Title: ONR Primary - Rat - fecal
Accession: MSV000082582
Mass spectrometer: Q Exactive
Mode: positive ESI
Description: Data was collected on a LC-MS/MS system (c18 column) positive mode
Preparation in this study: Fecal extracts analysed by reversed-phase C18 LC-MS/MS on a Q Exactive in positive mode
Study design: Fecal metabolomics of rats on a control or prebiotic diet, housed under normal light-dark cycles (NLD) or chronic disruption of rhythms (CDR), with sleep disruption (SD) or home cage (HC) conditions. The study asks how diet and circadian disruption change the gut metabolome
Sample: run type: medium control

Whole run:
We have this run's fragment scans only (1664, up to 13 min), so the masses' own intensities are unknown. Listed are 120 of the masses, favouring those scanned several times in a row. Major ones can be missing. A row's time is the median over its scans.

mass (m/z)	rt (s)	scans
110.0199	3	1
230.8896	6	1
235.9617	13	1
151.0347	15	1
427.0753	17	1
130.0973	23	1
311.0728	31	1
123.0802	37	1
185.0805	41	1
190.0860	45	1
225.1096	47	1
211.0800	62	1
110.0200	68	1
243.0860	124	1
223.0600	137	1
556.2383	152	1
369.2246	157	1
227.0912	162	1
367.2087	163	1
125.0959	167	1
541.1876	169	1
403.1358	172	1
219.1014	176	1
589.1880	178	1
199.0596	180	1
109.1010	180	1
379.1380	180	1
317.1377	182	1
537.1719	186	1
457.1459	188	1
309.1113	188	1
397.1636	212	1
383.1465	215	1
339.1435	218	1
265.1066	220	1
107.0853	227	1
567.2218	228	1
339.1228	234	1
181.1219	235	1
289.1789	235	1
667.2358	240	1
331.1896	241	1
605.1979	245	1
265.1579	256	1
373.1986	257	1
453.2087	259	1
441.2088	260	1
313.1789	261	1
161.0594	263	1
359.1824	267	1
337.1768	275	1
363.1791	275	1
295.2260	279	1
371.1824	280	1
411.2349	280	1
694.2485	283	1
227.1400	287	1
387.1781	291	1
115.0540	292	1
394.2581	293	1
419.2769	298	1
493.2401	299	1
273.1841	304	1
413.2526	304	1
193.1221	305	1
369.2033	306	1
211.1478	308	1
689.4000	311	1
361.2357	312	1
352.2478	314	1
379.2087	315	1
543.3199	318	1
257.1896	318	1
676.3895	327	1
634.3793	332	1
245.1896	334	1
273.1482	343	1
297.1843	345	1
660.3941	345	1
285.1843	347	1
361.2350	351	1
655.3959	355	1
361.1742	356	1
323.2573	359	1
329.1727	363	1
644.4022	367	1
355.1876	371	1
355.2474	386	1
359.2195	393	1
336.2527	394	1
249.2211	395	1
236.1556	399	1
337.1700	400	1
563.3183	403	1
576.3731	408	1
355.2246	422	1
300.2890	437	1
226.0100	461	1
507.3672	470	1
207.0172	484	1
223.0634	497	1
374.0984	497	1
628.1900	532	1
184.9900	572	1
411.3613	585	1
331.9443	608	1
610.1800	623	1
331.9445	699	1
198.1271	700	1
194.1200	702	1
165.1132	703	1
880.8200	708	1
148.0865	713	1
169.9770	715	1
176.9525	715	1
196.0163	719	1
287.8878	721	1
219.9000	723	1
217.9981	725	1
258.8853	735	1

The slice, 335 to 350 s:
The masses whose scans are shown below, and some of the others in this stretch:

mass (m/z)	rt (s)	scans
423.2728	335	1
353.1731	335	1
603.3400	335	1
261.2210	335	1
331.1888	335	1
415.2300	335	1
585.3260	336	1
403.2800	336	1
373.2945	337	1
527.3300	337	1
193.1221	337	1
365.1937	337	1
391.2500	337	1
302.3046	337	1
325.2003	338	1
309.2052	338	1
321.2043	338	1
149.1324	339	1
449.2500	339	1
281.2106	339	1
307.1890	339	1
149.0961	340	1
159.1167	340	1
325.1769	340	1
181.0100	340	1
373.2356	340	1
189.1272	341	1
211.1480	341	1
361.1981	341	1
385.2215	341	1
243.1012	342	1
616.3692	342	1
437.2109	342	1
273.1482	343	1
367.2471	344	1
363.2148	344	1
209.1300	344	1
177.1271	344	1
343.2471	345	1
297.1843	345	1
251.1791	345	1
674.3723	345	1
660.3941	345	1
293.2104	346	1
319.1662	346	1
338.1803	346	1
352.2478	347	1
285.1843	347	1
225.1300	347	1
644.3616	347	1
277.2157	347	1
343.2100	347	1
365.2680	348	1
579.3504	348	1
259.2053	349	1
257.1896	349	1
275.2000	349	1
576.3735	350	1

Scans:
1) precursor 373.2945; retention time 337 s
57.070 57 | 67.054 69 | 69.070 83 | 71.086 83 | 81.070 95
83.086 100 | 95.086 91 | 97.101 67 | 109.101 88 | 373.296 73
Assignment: Tentatively the lipid MG 18:1;O (C21H40O5, [M+H]+). Confidence 0.56.
Peaks: 57.070 = C4H9+ | 67.054 = C5H7+ | 69.070 = C5H9+ | 71.086 = C5H11+ | 81.070 = C6H9+ | 83.086 = C6H11+ | 95.086 = C7H11+ | 97.101 = C7H13+ | 109.101 = C8H13+ | 373.296 = precursor

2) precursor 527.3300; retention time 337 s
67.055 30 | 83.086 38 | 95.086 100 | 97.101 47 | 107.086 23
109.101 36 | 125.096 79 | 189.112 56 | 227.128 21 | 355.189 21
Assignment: Low-mass fragments fit 125.096 C8H13O+, 109.101 C8H13+, 107.086 C8H11+, 97.101 C7H13+, 95.086 C7H11+, 83.086 C6H11+, 67.055 C5H7+. Formula: undetermined. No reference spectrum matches.

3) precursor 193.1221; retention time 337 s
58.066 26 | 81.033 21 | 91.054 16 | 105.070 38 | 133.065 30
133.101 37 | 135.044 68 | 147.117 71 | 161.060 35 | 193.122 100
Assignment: The ion is C12H17O2+. Confidence 1.00.
Peaks: 81.033 = C5H5O+ | 91.054 = C7H7+ | 105.070 = C8H9+ (loss of C4H8O2) | 133.065 = C9H9O+ (loss of C3H8O) | 133.101 = C10H13+ (loss of C2H4O2) | 135.044 = C8H7O2+ (loss of C4H10) | 147.117 = C11H15+ (loss of CH2O2) | 193.122 = precursor

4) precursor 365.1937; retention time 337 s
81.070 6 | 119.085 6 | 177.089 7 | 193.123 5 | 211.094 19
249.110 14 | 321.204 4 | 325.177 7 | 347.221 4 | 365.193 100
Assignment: Tentative composition C18H30NaO6+. Another ion of the same compound would help confirm this. Confidence 0.73.
Peaks: 81.070 = C6H9+ | 119.085 = C9H11+ | 177.089 = C9H14NaO2+ | 193.123 = C12H17O2+ | 211.094 = C9H16NaO4+ | 249.110 = C12H18NaO4+ | 321.204 = C17H30NaO4+ (loss of CO2) | 365.193 = precursor

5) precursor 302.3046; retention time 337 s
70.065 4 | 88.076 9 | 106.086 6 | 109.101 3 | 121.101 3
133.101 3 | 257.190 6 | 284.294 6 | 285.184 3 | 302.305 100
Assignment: The ion is C18H40NO2+. Confidence 1.00.
Peaks: 109.101 = C8H13+ | 121.101 = C9H13+ | 284.294 = C18H38NO+ (loss of H2O) | 302.305 = precursor

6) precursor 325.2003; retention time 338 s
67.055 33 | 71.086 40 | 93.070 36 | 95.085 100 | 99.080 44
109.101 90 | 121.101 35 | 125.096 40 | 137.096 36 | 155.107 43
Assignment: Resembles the [M+H-H2O]+ spectrum of FA 18:3;O2 (m/z 293.2111); the precursor differs by +O2. That gives C18H29O5+. The link is tentative.
Peaks: 67.055 = C5H7+ | 93.070 = C7H9+ | 95.085 = C7H11+ | 109.101 = C8H13+ | 121.101 = C9H13+ | 125.096 = C8H13O+ | 137.096 = C9H13O+ | 155.107 = C9H15O2+

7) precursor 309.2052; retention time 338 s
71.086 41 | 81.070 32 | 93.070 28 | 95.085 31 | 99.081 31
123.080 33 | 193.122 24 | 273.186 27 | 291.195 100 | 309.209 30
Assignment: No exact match. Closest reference: FA 18:2;O3 ([M+H-2H2O]+ 293.2111), shifted by +15.9949 (+O). That gives C18H29O4+. Most simply an extra oxygen (hydroxylated or oxidized form), position undetermined. The link is tentative.
Peaks: 81.070 = C6H9+ | 93.070 = C7H9+ | 95.085 = C7H11+ | 99.081 = C6H11O+ | 123.080 = C8H11O+ | 273.186 = C18H25O2+ (loss of 2 H2O) | 291.195 = C18H27O3+ (loss of H2O) | 309.209 = precursor

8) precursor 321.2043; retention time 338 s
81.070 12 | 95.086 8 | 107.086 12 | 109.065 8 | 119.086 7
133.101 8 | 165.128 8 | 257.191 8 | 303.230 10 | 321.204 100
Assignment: Low-mass fragments fit 165.128 C11H17O+, 133.101 C10H13+, 119.086 C9H11+, 109.065 C7H9O+, 107.086 C8H11+, 95.086 C7H11+, 81.070 C6H9+. Formula: undetermined. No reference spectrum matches.

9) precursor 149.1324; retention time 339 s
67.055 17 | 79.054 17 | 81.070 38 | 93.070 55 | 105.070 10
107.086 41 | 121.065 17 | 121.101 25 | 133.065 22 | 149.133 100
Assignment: The ion is C11H17+. Confidence 1.00.
Peaks: 67.055 = C5H7+ (loss of C6H10) | 79.054 = C6H7+ (loss of C5H10) | 81.070 = C6H9+ (loss of C5H8) | 93.070 = C7H9+ (loss of C4H8) | 105.070 = C8H9+ (loss of C3H8) | 107.086 = C8H11+ (loss of C3H6) | 121.101 = C9H13+ (loss of C2H4) | 149.133 = precursor

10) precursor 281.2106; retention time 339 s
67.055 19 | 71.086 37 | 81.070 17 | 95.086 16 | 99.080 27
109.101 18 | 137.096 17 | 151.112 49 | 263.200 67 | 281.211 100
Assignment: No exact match. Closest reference: FA 18:2;O3 ([M+H-2H2O]+ 293.2111), shifted by -12.0000 (-C). That gives C17H29O3+. Treat the relationship as a lead only.
Peaks: 67.055 = C5H7+ | 71.086 = C5H11+ | 81.070 = C6H9+ | 95.086 = C7H11+ | 109.101 = C8H13+ | 137.096 = C9H13O+ | 151.112 = C10H15O+ | 263.200 = C17H27O2+ (loss of H2O) | 281.211 = precursor

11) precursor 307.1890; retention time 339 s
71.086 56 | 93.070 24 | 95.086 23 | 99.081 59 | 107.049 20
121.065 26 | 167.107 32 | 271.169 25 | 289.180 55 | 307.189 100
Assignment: The ion is C18H27O4+. Confidence 0.99.
Peaks: 71.086 = C5H11+ | 93.070 = C7H9+ | 95.086 = C7H11+ | 99.081 = C6H11O+ | 107.049 = C7H7O+ | 121.065 = C8H9O+ | 167.107 = C10H15O2+ | 271.169 = C18H23O2+ (loss of 2 H2O) | 289.180 = C18H25O3+ (loss of H2O) | 307.189 = precursor

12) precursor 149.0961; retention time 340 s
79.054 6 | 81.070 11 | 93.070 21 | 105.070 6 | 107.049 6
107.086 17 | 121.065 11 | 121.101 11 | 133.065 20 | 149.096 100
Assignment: The ion is C10H13O+. Possibly formed in the source. Confidence 1.00.
Peaks: 79.054 = C6H7+ (loss of C4H6O) | 81.070 = C6H9+ (loss of C4H4O) | 93.070 = C7H9+ (loss of C3H4O) | 105.070 = C8H9+ (loss of C2H4O) | 107.049 = C7H7O+ (loss of C3H6) | 107.086 = C8H11+ (loss of C2H2O) | 121.065 = C8H9O+ (loss of C2H4) | 121.101 = C9H13+ (loss of CO) | 133.065 = C9H9O+ (loss of CH4) | 149.096 = precursor

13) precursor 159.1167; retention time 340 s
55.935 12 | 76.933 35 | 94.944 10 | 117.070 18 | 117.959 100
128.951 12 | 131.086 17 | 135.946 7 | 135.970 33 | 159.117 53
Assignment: The ion is C12H15+. This scan alone may not settle the call. Much of the strong signal is not assigned to this ion.

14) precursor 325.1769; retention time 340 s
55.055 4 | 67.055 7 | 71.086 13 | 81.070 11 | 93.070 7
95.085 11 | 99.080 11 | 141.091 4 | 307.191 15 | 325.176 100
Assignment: Tentative composition C19H26NaO3+. Confidence 0.68.
Peaks: 55.055 = C4H7+ | 67.055 = C5H7+ | 71.086 = C5H11+ | 81.070 = C6H9+ | 93.070 = C7H9+ | 95.085 = C7H11+ | 99.080 = C6H11O+ | 141.091 = C8H13O2+ | 325.176 = precursor

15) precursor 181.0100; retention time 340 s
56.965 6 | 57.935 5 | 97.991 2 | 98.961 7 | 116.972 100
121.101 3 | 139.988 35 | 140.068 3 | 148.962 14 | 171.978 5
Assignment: Likely inorganic or metal-containing ion. Confidence 0.80.

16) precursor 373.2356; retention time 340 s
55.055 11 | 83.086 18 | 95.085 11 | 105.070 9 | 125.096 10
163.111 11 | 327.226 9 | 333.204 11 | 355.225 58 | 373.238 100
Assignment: Losses from the precursor: H2O to 355.225. Low-mass fragments fit 125.096 C8H13O+, 105.070 C8H9+, 95.085 C7H11+, 83.086 C6H11+. Formula: undetermined. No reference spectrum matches.

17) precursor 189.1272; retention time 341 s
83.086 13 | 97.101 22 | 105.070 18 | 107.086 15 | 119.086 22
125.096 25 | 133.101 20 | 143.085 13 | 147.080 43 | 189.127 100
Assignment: The ion is C13H17O+. Confidence 1.00.
Peaks: 83.086 = C6H11+ | 97.101 = C7H13+ (loss of C6H4O) | 105.070 = C8H9+ (loss of C5H8O) | 107.086 = C8H11+ (loss of C5H6O) | 119.086 = C9H11+ (loss of C4H6O) | 125.096 = C8H13O+ (loss of C5H4) | 133.101 = C10H13+ (loss of C3H4O) | 143.085 = C11H11+ (loss of C2H6O) | 147.080 = C10H11O+ (loss of C3H6) | 189.127 = precursor

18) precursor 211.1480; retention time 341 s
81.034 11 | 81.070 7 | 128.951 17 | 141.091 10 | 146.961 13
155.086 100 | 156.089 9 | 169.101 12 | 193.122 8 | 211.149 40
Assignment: The ion is C16H19+. Confidence 0.98.
Peaks: 81.070 = C6H9+ | 155.086 = C12H11+ (loss of C4H8) | 169.101 = C13H13+ (loss of C3H6) | 211.149 = precursor

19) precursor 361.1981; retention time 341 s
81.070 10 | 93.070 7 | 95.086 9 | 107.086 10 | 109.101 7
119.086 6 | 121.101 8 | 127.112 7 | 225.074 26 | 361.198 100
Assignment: Tentative composition C19H30NaO5+. Confidence 0.79.
Peaks: 81.070 = C6H9+ | 93.070 = C7H9+ | 95.086 = C7H11+ | 107.086 = C8H11+ | 109.101 = C8H13+ | 119.086 = C9H11+ | 121.101 = C9H13+ | 127.112 = C8H15O+ | 225.074 = C9H14NaO5+ | 361.198 = precursor

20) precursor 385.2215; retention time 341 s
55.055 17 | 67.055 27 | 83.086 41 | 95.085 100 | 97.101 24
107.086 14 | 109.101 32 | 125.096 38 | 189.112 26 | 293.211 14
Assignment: Precursor ion composition C20H33O7+; no structure assigned.
Peaks: 55.055 = C4H7+ | 67.055 = C5H7+ | 83.086 = C6H11+ | 95.085 = C7H11+ | 97.101 = C7H13+ | 107.086 = C8H11+ | 109.101 = C8H13+ | 125.096 = C8H13O+ | 189.112 = C9H17O4+ | 293.211 = C18H29O3+ (loss of C2H4O4)

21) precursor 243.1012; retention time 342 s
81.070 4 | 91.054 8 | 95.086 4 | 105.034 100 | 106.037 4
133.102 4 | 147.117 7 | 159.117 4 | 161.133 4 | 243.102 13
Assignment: C15H15O3+; most likely C15H14O3 as [M+H]+. No structure assigned. Confidence 0.98.
Peaks: 81.070 = C6H9+ | 91.054 = C7H7+ | 95.086 = C7H11+ | 105.034 = C7H5O+ | 159.117 = C12H15+ (loss of C3O3) | 243.102 = precursor

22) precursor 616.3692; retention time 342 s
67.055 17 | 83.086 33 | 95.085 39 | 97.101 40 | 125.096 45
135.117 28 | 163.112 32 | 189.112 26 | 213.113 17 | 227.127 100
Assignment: Tentative composition C31H54NO11+. Confidence 0.59.
Peaks: 67.055 = C5H7+ | 83.086 = C6H11+ | 95.085 = C7H11+ | 97.101 = C7H13+ | 125.096 = C8H13O+ | 135.117 = C10H15+ | 163.112 = C11H15O+ | 189.112 = C9H17O4+ | 227.127 = C12H19O4+

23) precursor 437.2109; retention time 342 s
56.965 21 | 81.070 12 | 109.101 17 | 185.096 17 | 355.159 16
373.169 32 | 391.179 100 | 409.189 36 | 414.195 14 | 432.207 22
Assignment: Low-mass fragments fit 109.101 C8H13+, 81.070 C6H9+. Formula: undetermined. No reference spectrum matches.

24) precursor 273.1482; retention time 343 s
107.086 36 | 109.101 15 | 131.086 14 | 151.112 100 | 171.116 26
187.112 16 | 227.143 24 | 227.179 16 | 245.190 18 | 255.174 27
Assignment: The ion is C17H21O3+. Confidence 0.97.
Peaks: 107.086 = C8H11+ | 109.101 = C8H13+ | 131.086 = C10H11+ | 151.112 = C10H15O+ | 171.116 = C13H15+ | 187.112 = C13H15O+ (loss of C4H6O2) | 227.143 = C16H19O+ (loss of CH2O2)

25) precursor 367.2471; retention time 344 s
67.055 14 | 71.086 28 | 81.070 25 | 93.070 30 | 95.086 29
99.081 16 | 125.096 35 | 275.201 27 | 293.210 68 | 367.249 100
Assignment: The ion is C21H35O5+. Confidence 0.95.
Peaks: 67.055 = C5H7+ | 71.086 = C5H11+ | 81.070 = C6H9+ | 93.070 = C7H9+ | 95.086 = C7H11+ | 99.081 = C6H11O+ | 125.096 = C8H13O+ | 275.201 = C18H27O2+ (loss of C3H8O3) | 367.249 = precursor

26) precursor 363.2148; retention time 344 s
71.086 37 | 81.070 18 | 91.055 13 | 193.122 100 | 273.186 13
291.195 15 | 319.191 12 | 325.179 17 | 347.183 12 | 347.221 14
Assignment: Low-mass fragments fit 91.055 C7H7+, 81.070 C6H9+, 71.086 C5H11+. Ranked ion formulas (unconfirmed): C21H31O5+, score 0.26. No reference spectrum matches.

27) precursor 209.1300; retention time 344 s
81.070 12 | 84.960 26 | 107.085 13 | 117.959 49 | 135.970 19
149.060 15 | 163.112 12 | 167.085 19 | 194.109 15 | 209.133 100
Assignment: Low-mass fragments fit 163.112 C11H15O+, 107.085 C8H11+, 81.070 C6H9+. Formula: undetermined. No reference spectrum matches.

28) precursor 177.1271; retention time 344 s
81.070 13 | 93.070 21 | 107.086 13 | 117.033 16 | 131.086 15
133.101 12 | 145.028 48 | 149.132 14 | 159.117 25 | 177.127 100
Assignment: The ion is C12H17O+. Confidence 1.00.
Peaks: 81.070 = C6H9+ (loss of C6H8O) | 93.070 = C7H9+ (loss of C5H8O) | 107.086 = C8H11+ (loss of C4H6O) | 131.086 = C10H11+ (loss of C2H6O) | 133.101 = C10H13+ (loss of C2H4O) | 149.132 = C11H17+ (loss of CO) | 159.117 = C12H15+ (loss of H2O) | 177.127 = precursor

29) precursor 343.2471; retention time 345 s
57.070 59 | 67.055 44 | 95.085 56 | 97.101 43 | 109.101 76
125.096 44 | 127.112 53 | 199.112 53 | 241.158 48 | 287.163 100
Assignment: The ion is C19H35O5+. Confidence 1.00.
Peaks: 57.070 = C4H9+ | 67.055 = C5H7+ | 95.085 = C7H11+ | 97.101 = C7H13+ | 109.101 = C8H13+ | 125.096 = C8H13O+ | 127.112 = C8H15O+ | 241.158 = C17H21O+

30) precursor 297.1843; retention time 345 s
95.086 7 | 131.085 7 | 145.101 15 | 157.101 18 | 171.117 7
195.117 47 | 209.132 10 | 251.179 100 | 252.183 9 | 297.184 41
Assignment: The ion is C20H25O2+. Confidence 1.00.
Peaks: 95.086 = C7H11+ | 131.085 = C10H11+ | 145.101 = C11H13+ | 157.101 = C12H13+ | 171.117 = C13H15+ | 195.117 = C15H15+ | 209.132 = C16H17+ (loss of C4H8O2) | 251.179 = C19H23+ (loss of CH2O2) | 297.184 = precursor

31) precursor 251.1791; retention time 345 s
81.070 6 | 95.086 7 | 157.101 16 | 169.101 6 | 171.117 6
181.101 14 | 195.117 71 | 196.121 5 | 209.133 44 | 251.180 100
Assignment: The ion is C19H23+. Confidence 1.00.
Peaks: 81.070 = C6H9+ | 95.086 = C7H11+ | 157.101 = C12H13+ (loss of C7H10) | 169.101 = C13H13+ (loss of C6H10) | 171.117 = C13H15+ (loss of C6H8) | 181.101 = C14H13+ (loss of C5H10) | 195.117 = C15H15+ (loss of C4H8) | 209.133 = C16H17+ (loss of C3H6) | 251.180 = precursor

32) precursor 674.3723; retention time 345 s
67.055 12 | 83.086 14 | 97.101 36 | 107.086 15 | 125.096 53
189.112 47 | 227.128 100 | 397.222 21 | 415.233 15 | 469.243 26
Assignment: Low-mass fragments fit 125.096 C8H13O+, 107.086 C8H11+, 97.101 C7H13+, 83.086 C6H11+, 67.055 C5H7+. Ranked ion formulas (unconfirmed): C33H56NO13+, score 0.29. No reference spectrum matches.

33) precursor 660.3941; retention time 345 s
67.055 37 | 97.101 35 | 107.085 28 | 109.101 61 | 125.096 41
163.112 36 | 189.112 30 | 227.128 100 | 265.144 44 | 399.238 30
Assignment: Tentative composition C33H58NO12+. Confidence 0.56.
Peaks: 67.055 = C5H7+ | 97.101 = C7H13+ | 107.085 = C8H11+ | 109.101 = C8H13+ | 125.096 = C8H13O+ | 163.112 = C11H15O+ | 189.112 = C9H17O4+ | 227.128 = C12H19O4+ | 265.144 = C15H21O4+ | 399.238 = C21H35O7+

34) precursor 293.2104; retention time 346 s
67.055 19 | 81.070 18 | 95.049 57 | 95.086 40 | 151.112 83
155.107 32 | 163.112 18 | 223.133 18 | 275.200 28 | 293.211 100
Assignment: The ion is C18H29O3+. Confidence 1.00.
Peaks: 67.055 = C5H7+ | 81.070 = C6H9+ | 95.049 = C6H7O+ | 95.086 = C7H11+ | 151.112 = C10H15O+ | 155.107 = C9H15O2+ | 163.112 = C11H15O+ | 223.133 = C13H19O3+ (loss of C5H10) | 275.200 = C18H27O2+ (loss of H2O) | 293.211 = precursor

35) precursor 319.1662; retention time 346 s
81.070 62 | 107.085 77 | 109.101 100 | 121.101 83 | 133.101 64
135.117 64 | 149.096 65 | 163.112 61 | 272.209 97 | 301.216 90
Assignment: Tentative composition C20H24NaO2+. Another ion of the same compound would help confirm this. Confidence 0.87.
Peaks: 81.070 = C6H9+ | 107.085 = C8H11+ | 109.101 = C8H13+ | 121.101 = C9H13+ | 133.101 = C10H13+ | 135.117 = C10H15+ | 149.096 = C10H13O+ | 163.112 = C11H15O+

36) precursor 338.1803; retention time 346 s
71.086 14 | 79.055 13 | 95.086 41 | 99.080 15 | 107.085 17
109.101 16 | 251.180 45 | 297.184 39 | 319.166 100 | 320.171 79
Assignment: Losses from the precursor: H2O to 320.171. Low-mass fragments fit 109.101 C8H13+, 107.085 C8H11+, 99.080 C6H11O+, 95.086 C7H11+, 79.055 C6H7+, 71.086 C5H11+. Formula: undetermined. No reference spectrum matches.

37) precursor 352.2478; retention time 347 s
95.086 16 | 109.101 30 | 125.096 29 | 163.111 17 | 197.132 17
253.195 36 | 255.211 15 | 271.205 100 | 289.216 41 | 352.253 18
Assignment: The ion is C20H34NO4+. Confidence 1.00.
Peaks: 95.086 = C7H11+ | 109.101 = C8H13+ | 125.096 = C8H13O+ | 163.111 = C11H15O+ | 253.195 = C19H25+ | 255.211 = C19H27+ | 271.205 = C19H27O+ | 289.216 = C19H29O2+ (loss of CH5NO2)

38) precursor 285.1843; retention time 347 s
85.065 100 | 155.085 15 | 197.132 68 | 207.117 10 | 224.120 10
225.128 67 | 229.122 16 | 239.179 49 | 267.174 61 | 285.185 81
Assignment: The ion is C19H25O2+. Confidence 1.00.
Peaks: 85.065 = C5H9O+ | 155.085 = C12H11+ | 197.132 = C15H17+ (loss of C4H8O2) | 207.117 = C16H15+ | 225.128 = C16H17O+ (loss of C3H8O) | 229.122 = C15H17O2+ (loss of C4H8) | 239.179 = C18H23+ (loss of CH2O2) | 267.174 = C19H23O+ (loss of H2O) | 285.185 = precursor

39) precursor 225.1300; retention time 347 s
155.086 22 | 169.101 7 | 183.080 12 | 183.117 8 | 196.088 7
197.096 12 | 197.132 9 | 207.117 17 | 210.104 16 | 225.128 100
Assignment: Formula: undetermined. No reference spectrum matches.

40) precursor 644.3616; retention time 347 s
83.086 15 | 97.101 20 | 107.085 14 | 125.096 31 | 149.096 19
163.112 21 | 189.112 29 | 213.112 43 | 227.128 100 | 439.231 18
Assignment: Tentative composition C30H55NNaO12+. Another ion of the same compound would help confirm this. Confidence 0.56.
Peaks: 83.086 = C6H11+ | 97.101 = C7H13+ | 107.085 = C8H11+ | 125.096 = C8H13O+ | 149.096 = C10H13O+ | 163.112 = C11H15O+ | 189.112 = C9H17O4+ | 213.112 = C11H17O4+ | 227.128 = C12H19O4+ | 439.231 = C21H36NaO8+

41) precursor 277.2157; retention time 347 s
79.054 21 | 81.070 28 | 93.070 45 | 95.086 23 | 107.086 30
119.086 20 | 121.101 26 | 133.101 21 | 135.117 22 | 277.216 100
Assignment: The ion is C18H29O2+. Confidence 1.00.
Peaks: 79.054 = C6H7+ | 81.070 = C6H9+ | 93.070 = C7H9+ | 95.086 = C7H11+ | 107.086 = C8H11+ | 119.086 = C9H11+ | 121.101 = C9H13+ | 133.101 = C10H13+ | 135.117 = C10H15+ | 277.216 = precursor

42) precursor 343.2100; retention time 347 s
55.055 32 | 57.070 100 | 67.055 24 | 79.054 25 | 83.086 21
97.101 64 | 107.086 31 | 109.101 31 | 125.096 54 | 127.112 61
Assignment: Tentative composition C18H31O6+. Confidence 0.81.
Peaks: 55.055 = C4H7+ | 57.070 = C4H9+ | 67.055 = C5H7+ | 79.054 = C6H7+ | 83.086 = C6H11+ | 97.101 = C7H13+ | 107.086 = C8H11+ | 109.101 = C8H13+ | 125.096 = C8H13O+ | 127.112 = C8H15O+

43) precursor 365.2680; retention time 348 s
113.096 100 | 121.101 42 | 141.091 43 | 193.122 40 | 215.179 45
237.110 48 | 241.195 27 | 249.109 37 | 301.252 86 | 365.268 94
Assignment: C22H37O4+; most likely C22H36O4 as [M+H]+. No structure assigned. Confidence 0.84.
Peaks: 113.096 = C7H13O+ | 121.101 = C9H13+ | 141.091 = C8H13O2+ | 193.122 = C12H17O2+ | 215.179 = C16H23+ | 301.252 = C21H33O+ (loss of CH2O2 + H2O) | 365.268 = precursor

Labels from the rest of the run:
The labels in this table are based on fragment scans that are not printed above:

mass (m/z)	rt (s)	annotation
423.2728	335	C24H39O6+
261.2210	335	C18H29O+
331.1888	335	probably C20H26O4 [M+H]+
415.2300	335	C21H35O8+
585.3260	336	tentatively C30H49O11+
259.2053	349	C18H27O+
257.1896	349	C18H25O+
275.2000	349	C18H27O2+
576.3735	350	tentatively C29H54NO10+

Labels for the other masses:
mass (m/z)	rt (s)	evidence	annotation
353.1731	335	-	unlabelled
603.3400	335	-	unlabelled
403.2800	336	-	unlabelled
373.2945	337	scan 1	tentatively MG 18:1;O, C21H40O5 [M+H]+
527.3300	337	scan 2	unlabelled
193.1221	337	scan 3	C12H17O2+
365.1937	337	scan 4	tentatively C18H30NaO6+
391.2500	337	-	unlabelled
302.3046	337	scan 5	C18H40NO2+
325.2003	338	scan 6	C18H29O5+
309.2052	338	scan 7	C18H29O4+
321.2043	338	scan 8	unlabelled
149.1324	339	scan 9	C11H17+
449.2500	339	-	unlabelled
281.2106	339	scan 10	C17H29O3+
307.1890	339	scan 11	C18H27O4+
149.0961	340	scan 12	C10H13O+
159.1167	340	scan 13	probably C12H15+ (the spectrum may be mixed)
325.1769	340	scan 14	tentatively C19H26NaO3+
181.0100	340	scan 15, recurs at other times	probably an inorganic or metal-containing ion (perhaps background, or a peak's tail)
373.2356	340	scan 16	unlabelled
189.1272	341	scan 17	C13H17O+
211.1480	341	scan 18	C16H19+
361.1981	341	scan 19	tentatively C19H30NaO5+
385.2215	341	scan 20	C20H33O7+
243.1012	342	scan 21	probably C15H14O3 [M+H]+
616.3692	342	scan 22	tentatively C31H54NO11+
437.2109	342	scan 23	unlabelled
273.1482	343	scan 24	C17H21O3+
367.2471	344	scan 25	C21H35O5+
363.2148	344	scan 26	unlabelled
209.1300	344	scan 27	unlabelled
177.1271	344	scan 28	C12H17O+
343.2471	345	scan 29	C19H35O5+
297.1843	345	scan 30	C20H25O2+
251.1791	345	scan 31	C19H23+
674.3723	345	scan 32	unlabelled
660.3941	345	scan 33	tentatively C33H58NO12+
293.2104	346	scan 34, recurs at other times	C18H29O3+ (perhaps background, or a peak's tail)
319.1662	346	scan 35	tentatively C20H24NaO2+
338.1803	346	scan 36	unlabelled
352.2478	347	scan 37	C20H34NO4+
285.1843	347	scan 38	C19H25O2+
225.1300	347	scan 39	unlabelled
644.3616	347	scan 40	tentatively C30H55NNaO12+
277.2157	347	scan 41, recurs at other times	C18H29O2+ (perhaps background, or a peak's tail)
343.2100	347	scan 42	tentatively C18H31O6+
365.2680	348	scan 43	probably C22H36O4 [M+H]+
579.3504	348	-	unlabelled